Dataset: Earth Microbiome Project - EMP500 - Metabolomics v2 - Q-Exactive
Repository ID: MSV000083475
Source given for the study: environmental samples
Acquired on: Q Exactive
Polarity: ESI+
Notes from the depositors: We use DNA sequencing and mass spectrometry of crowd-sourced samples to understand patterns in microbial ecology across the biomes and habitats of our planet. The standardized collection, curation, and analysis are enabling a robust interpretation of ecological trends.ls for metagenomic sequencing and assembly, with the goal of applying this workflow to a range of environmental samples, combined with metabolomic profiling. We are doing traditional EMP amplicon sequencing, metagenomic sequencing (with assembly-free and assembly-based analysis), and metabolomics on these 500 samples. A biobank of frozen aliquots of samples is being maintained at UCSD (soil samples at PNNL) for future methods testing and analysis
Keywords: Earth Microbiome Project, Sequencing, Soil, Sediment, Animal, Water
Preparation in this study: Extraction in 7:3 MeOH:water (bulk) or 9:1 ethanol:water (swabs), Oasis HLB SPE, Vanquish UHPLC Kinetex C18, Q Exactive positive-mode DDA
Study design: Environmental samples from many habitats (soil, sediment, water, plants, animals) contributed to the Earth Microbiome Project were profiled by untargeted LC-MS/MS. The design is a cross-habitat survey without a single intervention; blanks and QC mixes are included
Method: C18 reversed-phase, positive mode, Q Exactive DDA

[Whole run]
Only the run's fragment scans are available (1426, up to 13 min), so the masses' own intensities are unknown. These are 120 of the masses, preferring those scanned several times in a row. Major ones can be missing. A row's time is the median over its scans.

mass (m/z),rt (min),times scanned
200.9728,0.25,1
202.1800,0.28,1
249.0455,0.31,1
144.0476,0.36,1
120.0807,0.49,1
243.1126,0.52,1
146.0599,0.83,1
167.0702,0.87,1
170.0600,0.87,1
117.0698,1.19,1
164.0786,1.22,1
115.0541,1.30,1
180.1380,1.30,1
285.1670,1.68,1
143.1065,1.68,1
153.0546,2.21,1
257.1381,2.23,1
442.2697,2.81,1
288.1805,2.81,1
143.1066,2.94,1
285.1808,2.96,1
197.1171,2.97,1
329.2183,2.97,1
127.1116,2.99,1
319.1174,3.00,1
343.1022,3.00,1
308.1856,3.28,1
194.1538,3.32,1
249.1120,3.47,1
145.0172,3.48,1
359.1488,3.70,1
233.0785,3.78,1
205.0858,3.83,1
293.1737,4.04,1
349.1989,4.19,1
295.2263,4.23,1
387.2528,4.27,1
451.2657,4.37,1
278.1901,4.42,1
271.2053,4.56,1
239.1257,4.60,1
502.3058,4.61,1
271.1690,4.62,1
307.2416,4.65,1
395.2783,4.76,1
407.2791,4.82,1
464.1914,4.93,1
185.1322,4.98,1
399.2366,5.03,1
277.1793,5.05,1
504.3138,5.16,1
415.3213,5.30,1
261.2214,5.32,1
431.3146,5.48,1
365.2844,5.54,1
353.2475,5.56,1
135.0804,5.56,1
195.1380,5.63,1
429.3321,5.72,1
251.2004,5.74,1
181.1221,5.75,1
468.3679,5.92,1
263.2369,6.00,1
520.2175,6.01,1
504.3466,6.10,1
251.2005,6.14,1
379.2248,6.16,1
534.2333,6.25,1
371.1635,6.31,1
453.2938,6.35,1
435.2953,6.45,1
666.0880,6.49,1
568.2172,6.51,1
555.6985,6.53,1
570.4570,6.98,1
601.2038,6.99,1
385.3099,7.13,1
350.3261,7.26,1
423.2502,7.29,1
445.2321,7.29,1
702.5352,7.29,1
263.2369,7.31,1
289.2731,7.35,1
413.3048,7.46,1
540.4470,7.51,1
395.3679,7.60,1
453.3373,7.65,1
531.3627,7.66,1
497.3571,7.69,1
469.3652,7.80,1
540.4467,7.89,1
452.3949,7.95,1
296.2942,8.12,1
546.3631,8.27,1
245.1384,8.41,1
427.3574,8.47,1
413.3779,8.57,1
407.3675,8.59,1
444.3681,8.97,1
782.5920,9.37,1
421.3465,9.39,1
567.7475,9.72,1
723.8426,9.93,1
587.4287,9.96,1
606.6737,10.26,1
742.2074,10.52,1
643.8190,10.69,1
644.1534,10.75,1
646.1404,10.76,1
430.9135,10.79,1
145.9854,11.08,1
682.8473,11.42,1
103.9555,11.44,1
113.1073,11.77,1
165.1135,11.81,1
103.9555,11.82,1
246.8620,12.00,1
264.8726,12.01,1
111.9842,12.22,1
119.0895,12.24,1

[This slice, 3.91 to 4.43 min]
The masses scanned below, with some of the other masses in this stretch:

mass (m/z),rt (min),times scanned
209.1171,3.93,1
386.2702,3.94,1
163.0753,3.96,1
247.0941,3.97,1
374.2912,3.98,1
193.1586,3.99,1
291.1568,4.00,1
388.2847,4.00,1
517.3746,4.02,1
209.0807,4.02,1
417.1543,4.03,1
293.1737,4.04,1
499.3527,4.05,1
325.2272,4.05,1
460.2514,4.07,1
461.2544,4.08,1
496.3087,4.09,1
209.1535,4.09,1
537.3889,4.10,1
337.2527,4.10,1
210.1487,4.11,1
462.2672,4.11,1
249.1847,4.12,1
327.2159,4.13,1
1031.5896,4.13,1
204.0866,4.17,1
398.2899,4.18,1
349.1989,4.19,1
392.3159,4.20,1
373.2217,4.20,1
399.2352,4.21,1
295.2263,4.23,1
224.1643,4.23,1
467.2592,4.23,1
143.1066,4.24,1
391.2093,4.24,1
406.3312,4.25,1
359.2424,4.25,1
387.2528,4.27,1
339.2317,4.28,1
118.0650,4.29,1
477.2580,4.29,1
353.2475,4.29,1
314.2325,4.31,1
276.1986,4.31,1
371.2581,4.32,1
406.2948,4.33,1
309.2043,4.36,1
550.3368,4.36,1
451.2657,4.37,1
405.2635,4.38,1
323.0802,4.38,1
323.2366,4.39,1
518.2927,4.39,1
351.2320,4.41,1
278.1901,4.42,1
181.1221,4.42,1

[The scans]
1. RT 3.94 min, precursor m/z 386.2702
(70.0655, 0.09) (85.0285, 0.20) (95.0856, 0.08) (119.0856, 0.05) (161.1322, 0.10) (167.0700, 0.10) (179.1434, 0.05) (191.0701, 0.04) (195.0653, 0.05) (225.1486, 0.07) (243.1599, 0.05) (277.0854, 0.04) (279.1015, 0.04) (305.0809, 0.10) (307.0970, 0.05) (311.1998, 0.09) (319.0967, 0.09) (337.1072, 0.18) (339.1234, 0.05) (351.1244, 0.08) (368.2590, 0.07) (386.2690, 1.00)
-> Neutral losses: H2O to 368.2590. By mass alone: 161.1322 C12H17+, 119.0856 C9H11+, 95.0856 C7H11+, 85.0285 C4H5O2+, 70.0655 C4H8N+.

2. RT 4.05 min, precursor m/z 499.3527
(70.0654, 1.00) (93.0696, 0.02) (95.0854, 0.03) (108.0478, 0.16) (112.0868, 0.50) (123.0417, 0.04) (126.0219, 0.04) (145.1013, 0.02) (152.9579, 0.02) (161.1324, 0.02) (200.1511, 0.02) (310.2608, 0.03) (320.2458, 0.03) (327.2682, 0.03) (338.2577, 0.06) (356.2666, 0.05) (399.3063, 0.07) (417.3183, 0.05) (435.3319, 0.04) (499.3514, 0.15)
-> By mass alone: 112.0868 C5H10N3+, 70.0654 C4H8N+.

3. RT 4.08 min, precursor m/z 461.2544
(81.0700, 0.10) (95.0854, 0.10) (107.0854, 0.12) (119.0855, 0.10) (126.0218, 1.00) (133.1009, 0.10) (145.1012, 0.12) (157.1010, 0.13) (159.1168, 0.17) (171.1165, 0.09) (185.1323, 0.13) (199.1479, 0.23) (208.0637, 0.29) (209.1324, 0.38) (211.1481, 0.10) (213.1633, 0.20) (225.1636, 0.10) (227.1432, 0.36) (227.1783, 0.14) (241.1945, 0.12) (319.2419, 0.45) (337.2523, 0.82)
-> Likely formula C27H32N4O3 ([M+H]+, ion C27H33N4O3+). This scan alone may not settle the call. Confidence 0.72.
Fragment ions:
81.0700 C6H9+
95.0854 C7H11+
107.0854 C8H11+
119.0855 C9H11+
133.1009 C10H13+
145.1012 C11H13+
157.1010 C12H13+
159.1168 C12H15+
171.1165 C13H15+
185.1323 C14H17+
199.1479 C15H19+
208.0637 C13H8N2O+•
209.1324 C16H17+
211.1481 C16H19+
213.1633 C16H21+
225.1636 C17H21+
227.1432 C16H19O+
241.1945 C18H25+
319.2419 C24H31+
337.2523 C24H33O+

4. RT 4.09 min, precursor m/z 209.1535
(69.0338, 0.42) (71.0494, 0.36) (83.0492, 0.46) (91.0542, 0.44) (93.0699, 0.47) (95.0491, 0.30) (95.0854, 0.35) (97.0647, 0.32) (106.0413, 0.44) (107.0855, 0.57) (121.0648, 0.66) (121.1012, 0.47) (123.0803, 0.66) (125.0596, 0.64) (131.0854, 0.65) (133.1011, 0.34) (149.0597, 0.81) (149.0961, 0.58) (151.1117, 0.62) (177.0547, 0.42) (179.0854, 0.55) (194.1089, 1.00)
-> Likely formula C13H20O2 ([M+H]+, ion C13H21O2+). Confidence 0.82.
Fragment ions:
69.0338 C4H5O+
71.0494 C4H7O+
83.0492 C5H7O+
91.0542 C7H7+
93.0699 C7H9+
95.0491 C6H7O+
95.0854 C7H11+
97.0647 C6H9O+
106.0413 C7H6O+•
107.0855 C8H11+
121.0648 C8H9O+
121.1012 C9H13+
123.0803 C8H11O+
125.0596 C7H9O2+
131.0854 C10H11+
133.1011 C10H13+
149.0961 C10H13O+
151.1117 C10H15O+

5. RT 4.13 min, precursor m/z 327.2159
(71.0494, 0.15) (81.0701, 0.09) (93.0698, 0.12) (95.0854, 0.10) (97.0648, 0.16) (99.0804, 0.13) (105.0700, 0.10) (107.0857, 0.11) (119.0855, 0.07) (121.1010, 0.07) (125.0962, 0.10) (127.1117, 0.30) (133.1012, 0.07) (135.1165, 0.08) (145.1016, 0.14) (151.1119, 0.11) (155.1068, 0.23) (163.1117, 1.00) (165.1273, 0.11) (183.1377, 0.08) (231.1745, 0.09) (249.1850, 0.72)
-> Likely formula C18H30O5 ([M+H]+, ion C18H31O5+). Confidence 0.85.
Fragment ions:
71.0494 C4H7O+
81.0701 C6H9+
93.0698 C7H9+
95.0854 C7H11+
97.0648 C6H9O+
99.0804 C6H11O+
105.0700 C8H9+
107.0857 C8H11+
119.0855 C9H11+
121.1010 C9H13+
125.0962 C8H13O+
127.1117 C8H15O+
133.1012 C10H13+
135.1165 C10H15+
145.1016 C11H13+
151.1119 C10H15O+
155.1068 C9H15O2+
163.1117 C11H15O+
165.1273 C11H17O+
183.1377 C11H19O2+
231.1745 C16H23O+
249.1850 C16H25O2+

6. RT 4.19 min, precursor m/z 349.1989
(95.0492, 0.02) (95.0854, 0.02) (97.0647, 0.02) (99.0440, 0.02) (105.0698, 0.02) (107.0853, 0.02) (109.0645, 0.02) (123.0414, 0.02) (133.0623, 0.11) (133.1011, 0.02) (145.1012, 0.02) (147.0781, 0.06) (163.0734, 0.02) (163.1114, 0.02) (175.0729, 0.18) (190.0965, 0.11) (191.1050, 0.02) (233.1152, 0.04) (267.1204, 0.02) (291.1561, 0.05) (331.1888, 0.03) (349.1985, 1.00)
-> Elutes with scan 5, and together they fit one molecule, C18H30O5, as [M+H]+ there and [M+Na]+ here. The ion is then C18H30NaO5+.
Fragment ions:
95.0492 C6H7O+
95.0854 C7H11+
97.0647 C6H9O+
99.0440 C5H7O2+
105.0698 C8H9+
107.0853 C8H11+
109.0645 C7H9O+
123.0414 C5H8NaO2+
133.0623 C7H10NaO+
133.1011 C10H13+
145.1012 C11H13+
147.0781 C8H12NaO+
163.0734 C8H12NaO2+
163.1114 C11H15O+
175.0729 C9H12NaO2+
191.1050 C10H16NaO2+
233.1152 C12H18NaO3+
267.1204 C12H20NaO5+
291.1561 C15H24NaO4+
331.1888 C18H28NaO4+
349.1985 C18H30NaO5+ precursor

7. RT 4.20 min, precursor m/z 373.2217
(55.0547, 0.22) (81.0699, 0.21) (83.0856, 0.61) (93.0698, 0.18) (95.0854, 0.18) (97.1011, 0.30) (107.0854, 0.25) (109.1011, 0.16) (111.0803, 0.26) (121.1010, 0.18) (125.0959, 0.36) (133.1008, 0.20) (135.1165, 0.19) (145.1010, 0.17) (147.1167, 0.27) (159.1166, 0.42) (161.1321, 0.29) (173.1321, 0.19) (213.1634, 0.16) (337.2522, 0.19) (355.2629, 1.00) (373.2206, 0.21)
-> Tentative composition C19H33O7+. This ion alone may not settle the call. Confidence 0.73.
Fragment ions:
55.0547 C4H7+
81.0699 C6H9+
83.0856 C6H11+
93.0698 C7H9+
95.0854 C7H11+
97.1011 C7H13+
107.0854 C8H11+
109.1011 C8H13+
111.0803 C7H11O+
121.1010 C9H13+
125.0959 C8H13O+
133.1008 C10H13+
135.1165 C10H15+
145.1010 C11H13+
147.1167 C11H15+
159.1166 C12H15+
161.1321 C12H17+
173.1321 C13H17+
213.1634 C16H21+
373.2206 C19H33O7+ precursor

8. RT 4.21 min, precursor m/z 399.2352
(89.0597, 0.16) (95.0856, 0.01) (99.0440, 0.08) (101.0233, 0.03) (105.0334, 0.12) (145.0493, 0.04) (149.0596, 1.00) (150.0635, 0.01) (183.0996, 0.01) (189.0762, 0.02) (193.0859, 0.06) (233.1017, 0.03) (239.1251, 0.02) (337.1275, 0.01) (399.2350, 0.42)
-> Likely formula C19H36O7 ([M+Na]+, ion C19H36NaO7+). This scan alone may not settle the call. Confidence 0.75.
Fragment ions:
89.0597 C4H9O2+
99.0440 C5H7O2+
105.0334 C7H5O+
145.0493 C6H9O4+
149.0596 C9H9O2+
193.0859 C11H13O3+
399.2350 C19H36NaO7+ precursor

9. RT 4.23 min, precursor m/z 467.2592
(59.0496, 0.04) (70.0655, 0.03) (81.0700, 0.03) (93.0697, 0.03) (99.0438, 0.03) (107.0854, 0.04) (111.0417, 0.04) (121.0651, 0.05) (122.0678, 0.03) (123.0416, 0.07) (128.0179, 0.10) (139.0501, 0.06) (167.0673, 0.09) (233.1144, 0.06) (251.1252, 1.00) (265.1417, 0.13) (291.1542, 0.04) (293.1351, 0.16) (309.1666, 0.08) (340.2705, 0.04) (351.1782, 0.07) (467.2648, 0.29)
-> Tentative composition C23H40NaO8+. Confidence 0.70.
Fragment ions:
59.0496 C3H7O+
121.0651 C8H9O+
123.0416 C5H8NaO2+
167.0673 C7H12NaO3+
233.1144 C12H18NaO3+
251.1252 C12H20NaO4+
265.1417 C13H22NaO4+
293.1351 C14H22NaO5+
309.1666 C15H26NaO5+
351.1782 C17H28NaO6+
467.2648 C23H40NaO8+ precursor

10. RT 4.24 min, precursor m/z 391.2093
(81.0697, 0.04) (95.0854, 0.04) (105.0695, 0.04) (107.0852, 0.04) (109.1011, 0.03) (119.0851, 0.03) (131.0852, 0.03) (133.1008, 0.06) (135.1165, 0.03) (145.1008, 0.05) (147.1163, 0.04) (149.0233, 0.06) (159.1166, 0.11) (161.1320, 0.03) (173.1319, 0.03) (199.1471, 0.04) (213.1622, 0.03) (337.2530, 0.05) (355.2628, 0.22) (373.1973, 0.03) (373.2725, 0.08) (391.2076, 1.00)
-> By mass alone: 173.1319 C13H17+, 161.1320 C12H17+, 159.1166 C12H15+, 147.1163 C11H15+, 145.1008 C11H13+, 135.1165 C10H15+, 133.1008 C10H13+, 131.0852 C10H11+, 119.0851 C9H11+, 109.1011 C8H13+, 107.0852 C8H11+, 105.0695 C8H9+, 95.0854 C7H11+, 81.0697 C6H9+.

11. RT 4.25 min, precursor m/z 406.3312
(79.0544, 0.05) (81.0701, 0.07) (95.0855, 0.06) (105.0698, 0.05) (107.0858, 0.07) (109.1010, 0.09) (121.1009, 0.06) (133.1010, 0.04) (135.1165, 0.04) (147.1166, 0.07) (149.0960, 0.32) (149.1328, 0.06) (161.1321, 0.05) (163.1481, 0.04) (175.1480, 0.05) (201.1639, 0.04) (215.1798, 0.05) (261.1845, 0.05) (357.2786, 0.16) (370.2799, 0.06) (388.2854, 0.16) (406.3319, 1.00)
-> Tentative composition C25H44NO3+. Confidence 0.76.
Fragment ions:
79.0544 C6H7+
81.0701 C6H9+
95.0855 C7H11+
105.0698 C8H9+
107.0858 C8H11+
109.1010 C8H13+
121.1009 C9H13+
133.1010 C10H13+
135.1165 C10H15+
147.1166 C11H15+
149.0960 C10H13O+
149.1328 C11H17+
161.1321 C12H17+
163.1481 C12H19+
175.1480 C13H19+
201.1639 C15H21+
215.1798 C16H23+
261.1845 C17H25O2+
357.2786 C24H37O2+
406.3319 C25H44NO3+ precursor

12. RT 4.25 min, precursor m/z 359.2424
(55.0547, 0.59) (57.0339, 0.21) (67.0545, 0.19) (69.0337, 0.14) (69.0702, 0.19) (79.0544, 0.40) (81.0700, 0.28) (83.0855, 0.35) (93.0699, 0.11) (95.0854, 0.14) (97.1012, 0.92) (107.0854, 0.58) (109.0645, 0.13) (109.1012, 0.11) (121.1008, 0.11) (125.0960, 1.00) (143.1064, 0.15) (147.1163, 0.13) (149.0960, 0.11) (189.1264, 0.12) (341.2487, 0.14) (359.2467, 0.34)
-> Composition C19H35O6+; not identified further. This ion alone may not settle the call. Confidence 0.93.
Fragment ions:
55.0547 C4H7+
57.0339 C3H5O+
67.0545 C5H7+
69.0337 C4H5O+
69.0702 C5H9+
79.0544 C6H7+
81.0700 C6H9+
83.0855 C6H11+
93.0699 C7H9+
95.0854 C7H11+
97.1012 C7H13+
107.0854 C8H11+
109.0645 C7H9O+
109.1012 C8H13+
121.1008 C9H13+
125.0960 C8H13O+
143.1064 C8H15O2+
147.1163 C11H15+
149.0960 C10H13O+
189.1264 C13H17O+
359.2467 C19H35O6+ precursor

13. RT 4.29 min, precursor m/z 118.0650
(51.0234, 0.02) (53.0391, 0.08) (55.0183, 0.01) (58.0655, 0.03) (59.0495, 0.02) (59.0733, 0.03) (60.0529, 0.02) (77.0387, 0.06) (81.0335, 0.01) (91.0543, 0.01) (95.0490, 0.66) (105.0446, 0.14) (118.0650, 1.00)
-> Tentative composition C8H8N+.

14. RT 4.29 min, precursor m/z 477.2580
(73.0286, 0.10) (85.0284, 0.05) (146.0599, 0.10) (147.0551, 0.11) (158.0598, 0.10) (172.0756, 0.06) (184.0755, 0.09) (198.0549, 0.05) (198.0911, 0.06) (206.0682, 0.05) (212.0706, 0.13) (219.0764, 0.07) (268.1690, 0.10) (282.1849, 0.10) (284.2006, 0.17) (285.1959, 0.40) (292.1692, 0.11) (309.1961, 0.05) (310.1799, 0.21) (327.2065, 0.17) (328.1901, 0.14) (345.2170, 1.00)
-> Likely formula C25H36N2O7 ([M+H]+, ion C25H37N2O7+). Confidence 0.85.
Fragment ions:
73.0286 C3H5O2+
85.0284 C4H5O2+
146.0599 C9H8NO+
147.0551 C8H7N2O+
158.0598 C10H8NO+
172.0756 C11H10NO+
184.0755 C12H10NO+
198.0549 C12H8NO2+
198.0911 C13H12NO+
212.0706 C13H10NO2+
219.0764 C11H11N2O3+
268.1690 C18H22NO+
282.1849 C19H24NO+
284.2006 C19H26NO+
285.1959 C18H25N2O+
309.1961 C20H25N2O+
310.1799 C20H24NO2+
327.2065 C20H27N2O2+
328.1901 C20H26NO3+
345.2170 C20H29N2O3+

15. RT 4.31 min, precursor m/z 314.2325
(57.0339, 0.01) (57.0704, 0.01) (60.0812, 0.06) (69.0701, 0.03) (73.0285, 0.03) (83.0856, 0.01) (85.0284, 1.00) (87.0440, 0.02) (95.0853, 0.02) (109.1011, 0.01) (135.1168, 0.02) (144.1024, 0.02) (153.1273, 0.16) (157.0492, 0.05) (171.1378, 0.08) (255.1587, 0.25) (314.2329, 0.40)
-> Composition C17H32NO4+; not identified further. Confidence 1.00. Likely class: Fatty Acyls.
Fragment ions:
60.0812 C3H10N+
85.0284 C4H5O2+
153.1273 C10H17O+
157.0492 C7H9O4+
171.1378 C10H19O2+
255.1587 C14H23O4+
314.2329 C17H32NO4+ precursor

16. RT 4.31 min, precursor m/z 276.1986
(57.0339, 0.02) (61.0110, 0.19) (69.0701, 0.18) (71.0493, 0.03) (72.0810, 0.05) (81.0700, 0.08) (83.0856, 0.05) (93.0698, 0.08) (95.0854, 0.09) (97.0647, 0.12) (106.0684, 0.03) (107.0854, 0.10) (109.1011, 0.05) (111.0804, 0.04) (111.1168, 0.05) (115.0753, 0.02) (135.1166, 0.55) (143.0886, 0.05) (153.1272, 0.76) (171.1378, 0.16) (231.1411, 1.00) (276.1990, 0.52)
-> Tentative composition C14H30NO2S+. Confidence 0.56. Likely class: Fatty Acyls.
Fragment ions:
61.0110 C2H5S+
69.0701 C5H9+
72.0810 C4H10N+
81.0700 C6H9+
83.0856 C6H11+
93.0698 C7H9+
95.0854 C7H11+
97.0647 C6H9O+
107.0854 C8H11+
109.1011 C8H13+
111.0804 C7H11O+
111.1168 C8H15+
135.1166 C10H15+
143.0886 C8H15S+
153.1272 C10H17O+
171.1378 C10H19O2+
231.1411 C12H23O2S+
276.1990 C14H30NO2S+ precursor

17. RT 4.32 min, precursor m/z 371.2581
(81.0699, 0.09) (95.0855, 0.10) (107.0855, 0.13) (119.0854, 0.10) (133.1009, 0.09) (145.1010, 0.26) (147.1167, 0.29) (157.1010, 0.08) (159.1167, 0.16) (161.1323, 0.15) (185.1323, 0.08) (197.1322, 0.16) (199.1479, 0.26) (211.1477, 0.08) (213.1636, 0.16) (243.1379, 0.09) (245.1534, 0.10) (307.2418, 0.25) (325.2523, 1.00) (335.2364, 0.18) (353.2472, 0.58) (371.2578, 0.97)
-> Composition C24H35O3+; not identified further. Confidence 1.00.
Fragment ions:
81.0699 C6H9+
95.0855 C7H11+
107.0855 C8H11+
119.0854 C9H11+
133.1009 C10H13+
145.1010 C11H13+
147.1167 C11H15+
157.1010 C12H13+
159.1167 C12H15+
161.1323 C12H17+
185.1323 C14H17+
197.1322 C15H17+
199.1479 C15H19+
211.1477 C16H19+
213.1636 C16H21+
243.1379 C16H19O2+
245.1534 C16H21O2+
307.2418 C23H31+
325.2523 C23H33O+
335.2364 C24H31O+
353.2472 C24H33O2+
371.2578 C24H35O3+ precursor

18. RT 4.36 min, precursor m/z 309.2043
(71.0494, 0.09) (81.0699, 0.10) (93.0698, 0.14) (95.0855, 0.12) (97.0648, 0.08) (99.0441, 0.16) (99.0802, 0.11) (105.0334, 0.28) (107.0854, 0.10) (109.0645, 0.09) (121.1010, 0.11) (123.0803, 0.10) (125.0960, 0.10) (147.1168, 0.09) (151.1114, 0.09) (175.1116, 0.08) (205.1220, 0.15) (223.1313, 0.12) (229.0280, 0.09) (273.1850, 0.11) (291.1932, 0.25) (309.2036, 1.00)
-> Neutral losses: H2O to 291.1932. By mass alone: 151.1114 C10H15O+, 147.1168 C11H15+, 125.0960 C8H13O+, 123.0803 C8H11O+, 121.1010 C9H13+, 109.0645 C7H9O+, 107.0854 C8H11+, 99.0802 C6H11O+, 99.0441 C5H7O2+, 97.0648 C6H9O+, 95.0855 C7H11+, 93.0698 C7H9+, 81.0699 C6H9+, 71.0494 C4H7O+.

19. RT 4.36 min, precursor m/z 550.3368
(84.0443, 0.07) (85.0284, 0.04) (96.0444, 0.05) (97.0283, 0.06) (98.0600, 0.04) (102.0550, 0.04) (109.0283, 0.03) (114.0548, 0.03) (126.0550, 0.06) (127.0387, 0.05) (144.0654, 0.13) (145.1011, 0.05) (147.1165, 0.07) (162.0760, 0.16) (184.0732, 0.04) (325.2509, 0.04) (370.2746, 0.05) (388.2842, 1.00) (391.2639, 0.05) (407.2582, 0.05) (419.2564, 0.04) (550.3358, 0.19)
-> Formula only (level 4): ion C30H48NO8+; adduct uncertain.
Fragment ions:
84.0443 C4H6NO+
96.0444 C5H6NO+
97.0283 C5H5O2+
126.0550 C6H8NO2+
127.0387 C6H7O3+
144.0654 C6H10NO3+
145.1011 C11H13+
147.1165 C11H15+
162.0760 C6H12NO4+
370.2746 C24H36NO2+
388.2842 C24H38NO3+
391.2639 C27H35O2+
407.2582 C27H35O3+
550.3358 C30H48NO8+ precursor

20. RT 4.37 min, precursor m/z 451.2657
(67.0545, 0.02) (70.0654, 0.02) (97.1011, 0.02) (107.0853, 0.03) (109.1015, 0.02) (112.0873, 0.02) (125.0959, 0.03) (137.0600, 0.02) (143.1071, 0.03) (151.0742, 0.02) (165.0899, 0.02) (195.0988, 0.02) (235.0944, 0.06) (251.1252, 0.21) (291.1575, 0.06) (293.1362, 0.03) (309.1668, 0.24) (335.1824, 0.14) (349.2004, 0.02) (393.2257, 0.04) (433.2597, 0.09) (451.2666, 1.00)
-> Likely formula C23H40O7 ([M+Na]+, ion C23H40NaO7+). This scan alone may not settle the call. Confidence 0.77.
Fragment ions:
67.0545 C5H7+
97.1011 C7H13+
107.0853 C8H11+
109.1015 C8H13+
125.0959 C8H13O+
137.0600 C8H9O2+
143.1071 C8H15O2+
195.0988 C9H16NaO3+
235.0944 C11H16NaO4+
251.1252 C12H20NaO4+
291.1575 C15H24NaO4+
293.1362 C14H22NaO5+
309.1668 C15H26NaO5+
335.1824 C17H28NaO5+
349.2004 C20H29O5+
451.2666 C23H40NaO7+ precursor

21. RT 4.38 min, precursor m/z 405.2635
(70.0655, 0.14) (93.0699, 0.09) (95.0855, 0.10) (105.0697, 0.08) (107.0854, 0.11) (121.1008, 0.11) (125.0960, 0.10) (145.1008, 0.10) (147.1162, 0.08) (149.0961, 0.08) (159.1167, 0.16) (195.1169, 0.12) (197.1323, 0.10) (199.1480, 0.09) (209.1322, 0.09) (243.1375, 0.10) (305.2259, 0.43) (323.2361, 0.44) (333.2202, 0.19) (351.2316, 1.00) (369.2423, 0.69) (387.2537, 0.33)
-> [M+H]+, C24H36O5, CC(CCC(=O)O)C1CCC2C3C(=O)CC4CC(O)CCC4(C)C3CC(=O)C12C, 3a-7,12-diketo-cholanic-acid [level 2].
Fragment ions:
93.0699 C7H9+
95.0855 C7H11+
105.0697 C8H9+
107.0854 C8H11+
121.1008 C9H13+
145.1008 C11H13+
147.1162 C11H15+
149.0961 C10H13O+
159.1167 C12H15+
195.1169 C15H15+
197.1323 C15H17+
199.1480 C15H19+
209.1322 C16H17+
243.1375 C16H19O2+
305.2259 C23H29+
323.2361 C23H31O+
351.2316 C24H31O2+
369.2423 C24H33O3+
387.2537 C24H35O4+

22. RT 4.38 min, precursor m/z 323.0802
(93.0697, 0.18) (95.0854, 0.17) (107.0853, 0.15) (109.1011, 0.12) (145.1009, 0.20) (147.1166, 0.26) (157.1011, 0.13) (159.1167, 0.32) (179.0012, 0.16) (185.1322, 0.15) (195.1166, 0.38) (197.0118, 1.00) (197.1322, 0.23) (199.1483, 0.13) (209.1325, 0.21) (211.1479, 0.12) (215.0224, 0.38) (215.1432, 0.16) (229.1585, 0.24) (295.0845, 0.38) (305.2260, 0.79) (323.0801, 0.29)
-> Neutral losses: CO to 295.0845. By mass alone: 159.1167 C12H15+, 157.1011 C12H13+, 147.1166 C11H15+, 145.1009 C11H13+, 109.1011 C8H13+, 107.0853 C8H11+, 95.0854 C7H11+, 93.0697 C7H9+.

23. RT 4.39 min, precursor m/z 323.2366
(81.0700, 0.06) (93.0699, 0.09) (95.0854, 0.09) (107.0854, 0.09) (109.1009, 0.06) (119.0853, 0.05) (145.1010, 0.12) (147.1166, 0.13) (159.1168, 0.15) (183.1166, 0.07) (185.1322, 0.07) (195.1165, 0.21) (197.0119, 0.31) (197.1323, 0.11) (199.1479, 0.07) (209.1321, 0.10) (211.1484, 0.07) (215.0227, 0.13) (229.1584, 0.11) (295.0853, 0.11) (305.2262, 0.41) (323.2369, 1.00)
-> Composition C23H31O+; not identified further. Confidence 0.98.
Possible structures for C23H34O3 [M+H-2H2O]+ (probability):
0.11 CC12CCC(O)CC1CCC1C2CCC23CC4COC4C(=O)C2CCC13
0.03 CC12CCCCC1CC(=O)C1C2CCC23CC(CCC(=O)O)C2CCC13
0.86 other
Fragment ions:
81.0700 C6H9+
93.0699 C7H9+
95.0854 C7H11+
107.0854 C8H11+
109.1009 C8H13+
119.0853 C9H11+
145.1010 C11H13+
147.1166 C11H15+
159.1168 C12H15+
183.1166 C14H15+
185.1322 C14H17+
195.1165 C15H15+
197.1323 C15H17+
199.1479 C15H19+
209.1321 C16H17+
211.1484 C16H19+
229.1584 C16H21O+
305.2262 C23H29+
323.2369 C23H31O+ precursor

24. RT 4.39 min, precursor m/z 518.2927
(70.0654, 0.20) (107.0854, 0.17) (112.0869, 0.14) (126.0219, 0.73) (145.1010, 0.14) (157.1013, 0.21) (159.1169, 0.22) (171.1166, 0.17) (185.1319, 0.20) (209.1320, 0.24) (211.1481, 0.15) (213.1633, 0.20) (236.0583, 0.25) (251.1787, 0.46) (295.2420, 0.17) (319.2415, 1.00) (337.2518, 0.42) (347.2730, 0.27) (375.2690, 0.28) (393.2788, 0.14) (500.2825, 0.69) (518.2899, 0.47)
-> Tentative composition C29H44NO5S+. Confidence 0.52.
Fragment ions:
70.0654 C4H8N+
107.0854 C8H11+
126.0219 C2H8NO3S+
145.1010 C11H13+
157.1013 C12H13+
159.1169 C12H15+
171.1166 C13H15+
185.1319 C14H17+
209.1320 C16H17+
211.1481 C16H19+
213.1633 C16H21+
236.0583 C8H14NO5S+
251.1787 C19H23+
295.2420 C22H31+
319.2415 C24H31+
337.2518 C24H33O+
347.2730 C26H35+
375.2690 C27H35O+
393.2788 C27H37O2+
500.2825 C29H42NO4S+
518.2899 C29H44NO5S+ precursor

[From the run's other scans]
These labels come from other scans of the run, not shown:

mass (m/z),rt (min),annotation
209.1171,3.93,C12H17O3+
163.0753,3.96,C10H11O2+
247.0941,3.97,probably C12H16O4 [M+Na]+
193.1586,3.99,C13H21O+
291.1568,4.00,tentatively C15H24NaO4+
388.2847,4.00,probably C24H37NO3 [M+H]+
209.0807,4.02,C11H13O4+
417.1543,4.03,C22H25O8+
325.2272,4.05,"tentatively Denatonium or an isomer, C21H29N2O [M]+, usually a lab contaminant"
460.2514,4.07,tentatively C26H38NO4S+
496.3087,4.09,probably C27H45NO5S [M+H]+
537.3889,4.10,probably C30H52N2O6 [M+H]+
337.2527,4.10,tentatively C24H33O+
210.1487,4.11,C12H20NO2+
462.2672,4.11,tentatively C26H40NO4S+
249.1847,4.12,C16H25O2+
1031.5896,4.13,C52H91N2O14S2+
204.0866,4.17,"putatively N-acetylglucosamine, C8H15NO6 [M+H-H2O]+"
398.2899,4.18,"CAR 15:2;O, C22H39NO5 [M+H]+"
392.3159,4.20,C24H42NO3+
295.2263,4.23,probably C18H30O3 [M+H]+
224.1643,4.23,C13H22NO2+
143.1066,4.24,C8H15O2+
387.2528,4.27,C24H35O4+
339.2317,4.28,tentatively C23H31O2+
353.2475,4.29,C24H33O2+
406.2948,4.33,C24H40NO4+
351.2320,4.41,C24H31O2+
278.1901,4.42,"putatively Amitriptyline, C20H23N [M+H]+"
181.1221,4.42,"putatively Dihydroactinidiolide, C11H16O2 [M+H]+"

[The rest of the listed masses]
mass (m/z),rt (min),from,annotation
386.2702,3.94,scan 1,no label
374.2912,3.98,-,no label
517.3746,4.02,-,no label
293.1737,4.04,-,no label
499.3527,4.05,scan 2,no label
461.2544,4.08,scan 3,probably C27H32N4O3 [M+H]+
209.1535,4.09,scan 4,probably C13H20O2 [M+H]+
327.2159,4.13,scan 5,probably C18H30O5 [M+H]+
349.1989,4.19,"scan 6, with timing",probably [M+Na]+ of the molecule that gives 327.2159 (C18H30O5)
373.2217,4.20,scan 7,tentatively C19H33O7+
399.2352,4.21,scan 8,probably C19H36O7 [M+Na]+
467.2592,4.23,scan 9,tentatively C23H40NaO8+
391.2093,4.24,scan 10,no label
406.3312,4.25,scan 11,tentatively C25H44NO3+
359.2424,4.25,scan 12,probably C19H35O6+
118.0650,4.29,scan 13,tentatively C8H8N+
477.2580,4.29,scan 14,probably C25H36N2O7 [M+H]+
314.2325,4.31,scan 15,C17H32NO4+
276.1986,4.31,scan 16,tentatively C14H30NO2S+
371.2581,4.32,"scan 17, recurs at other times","C24H35O3+ (perhaps background, or a peak's tail)"
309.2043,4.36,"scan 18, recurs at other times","no label (perhaps background, or a peak's tail)"
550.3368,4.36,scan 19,C30H48NO8+
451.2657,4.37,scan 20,probably C23H40O7 [M+Na]+
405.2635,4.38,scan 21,"putatively 3a-7,12-diketo-cholanic-acid, C24H36O5 [M+H]+"
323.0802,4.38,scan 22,no label
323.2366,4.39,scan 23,C23H31O+
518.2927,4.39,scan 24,tentatively C29H44NO5S+

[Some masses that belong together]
- At 4.13 min, 2 masses probably come from one molecule, C18H30O5: 327.2159 [M+H]+ and 349.1989 [M+Na]+.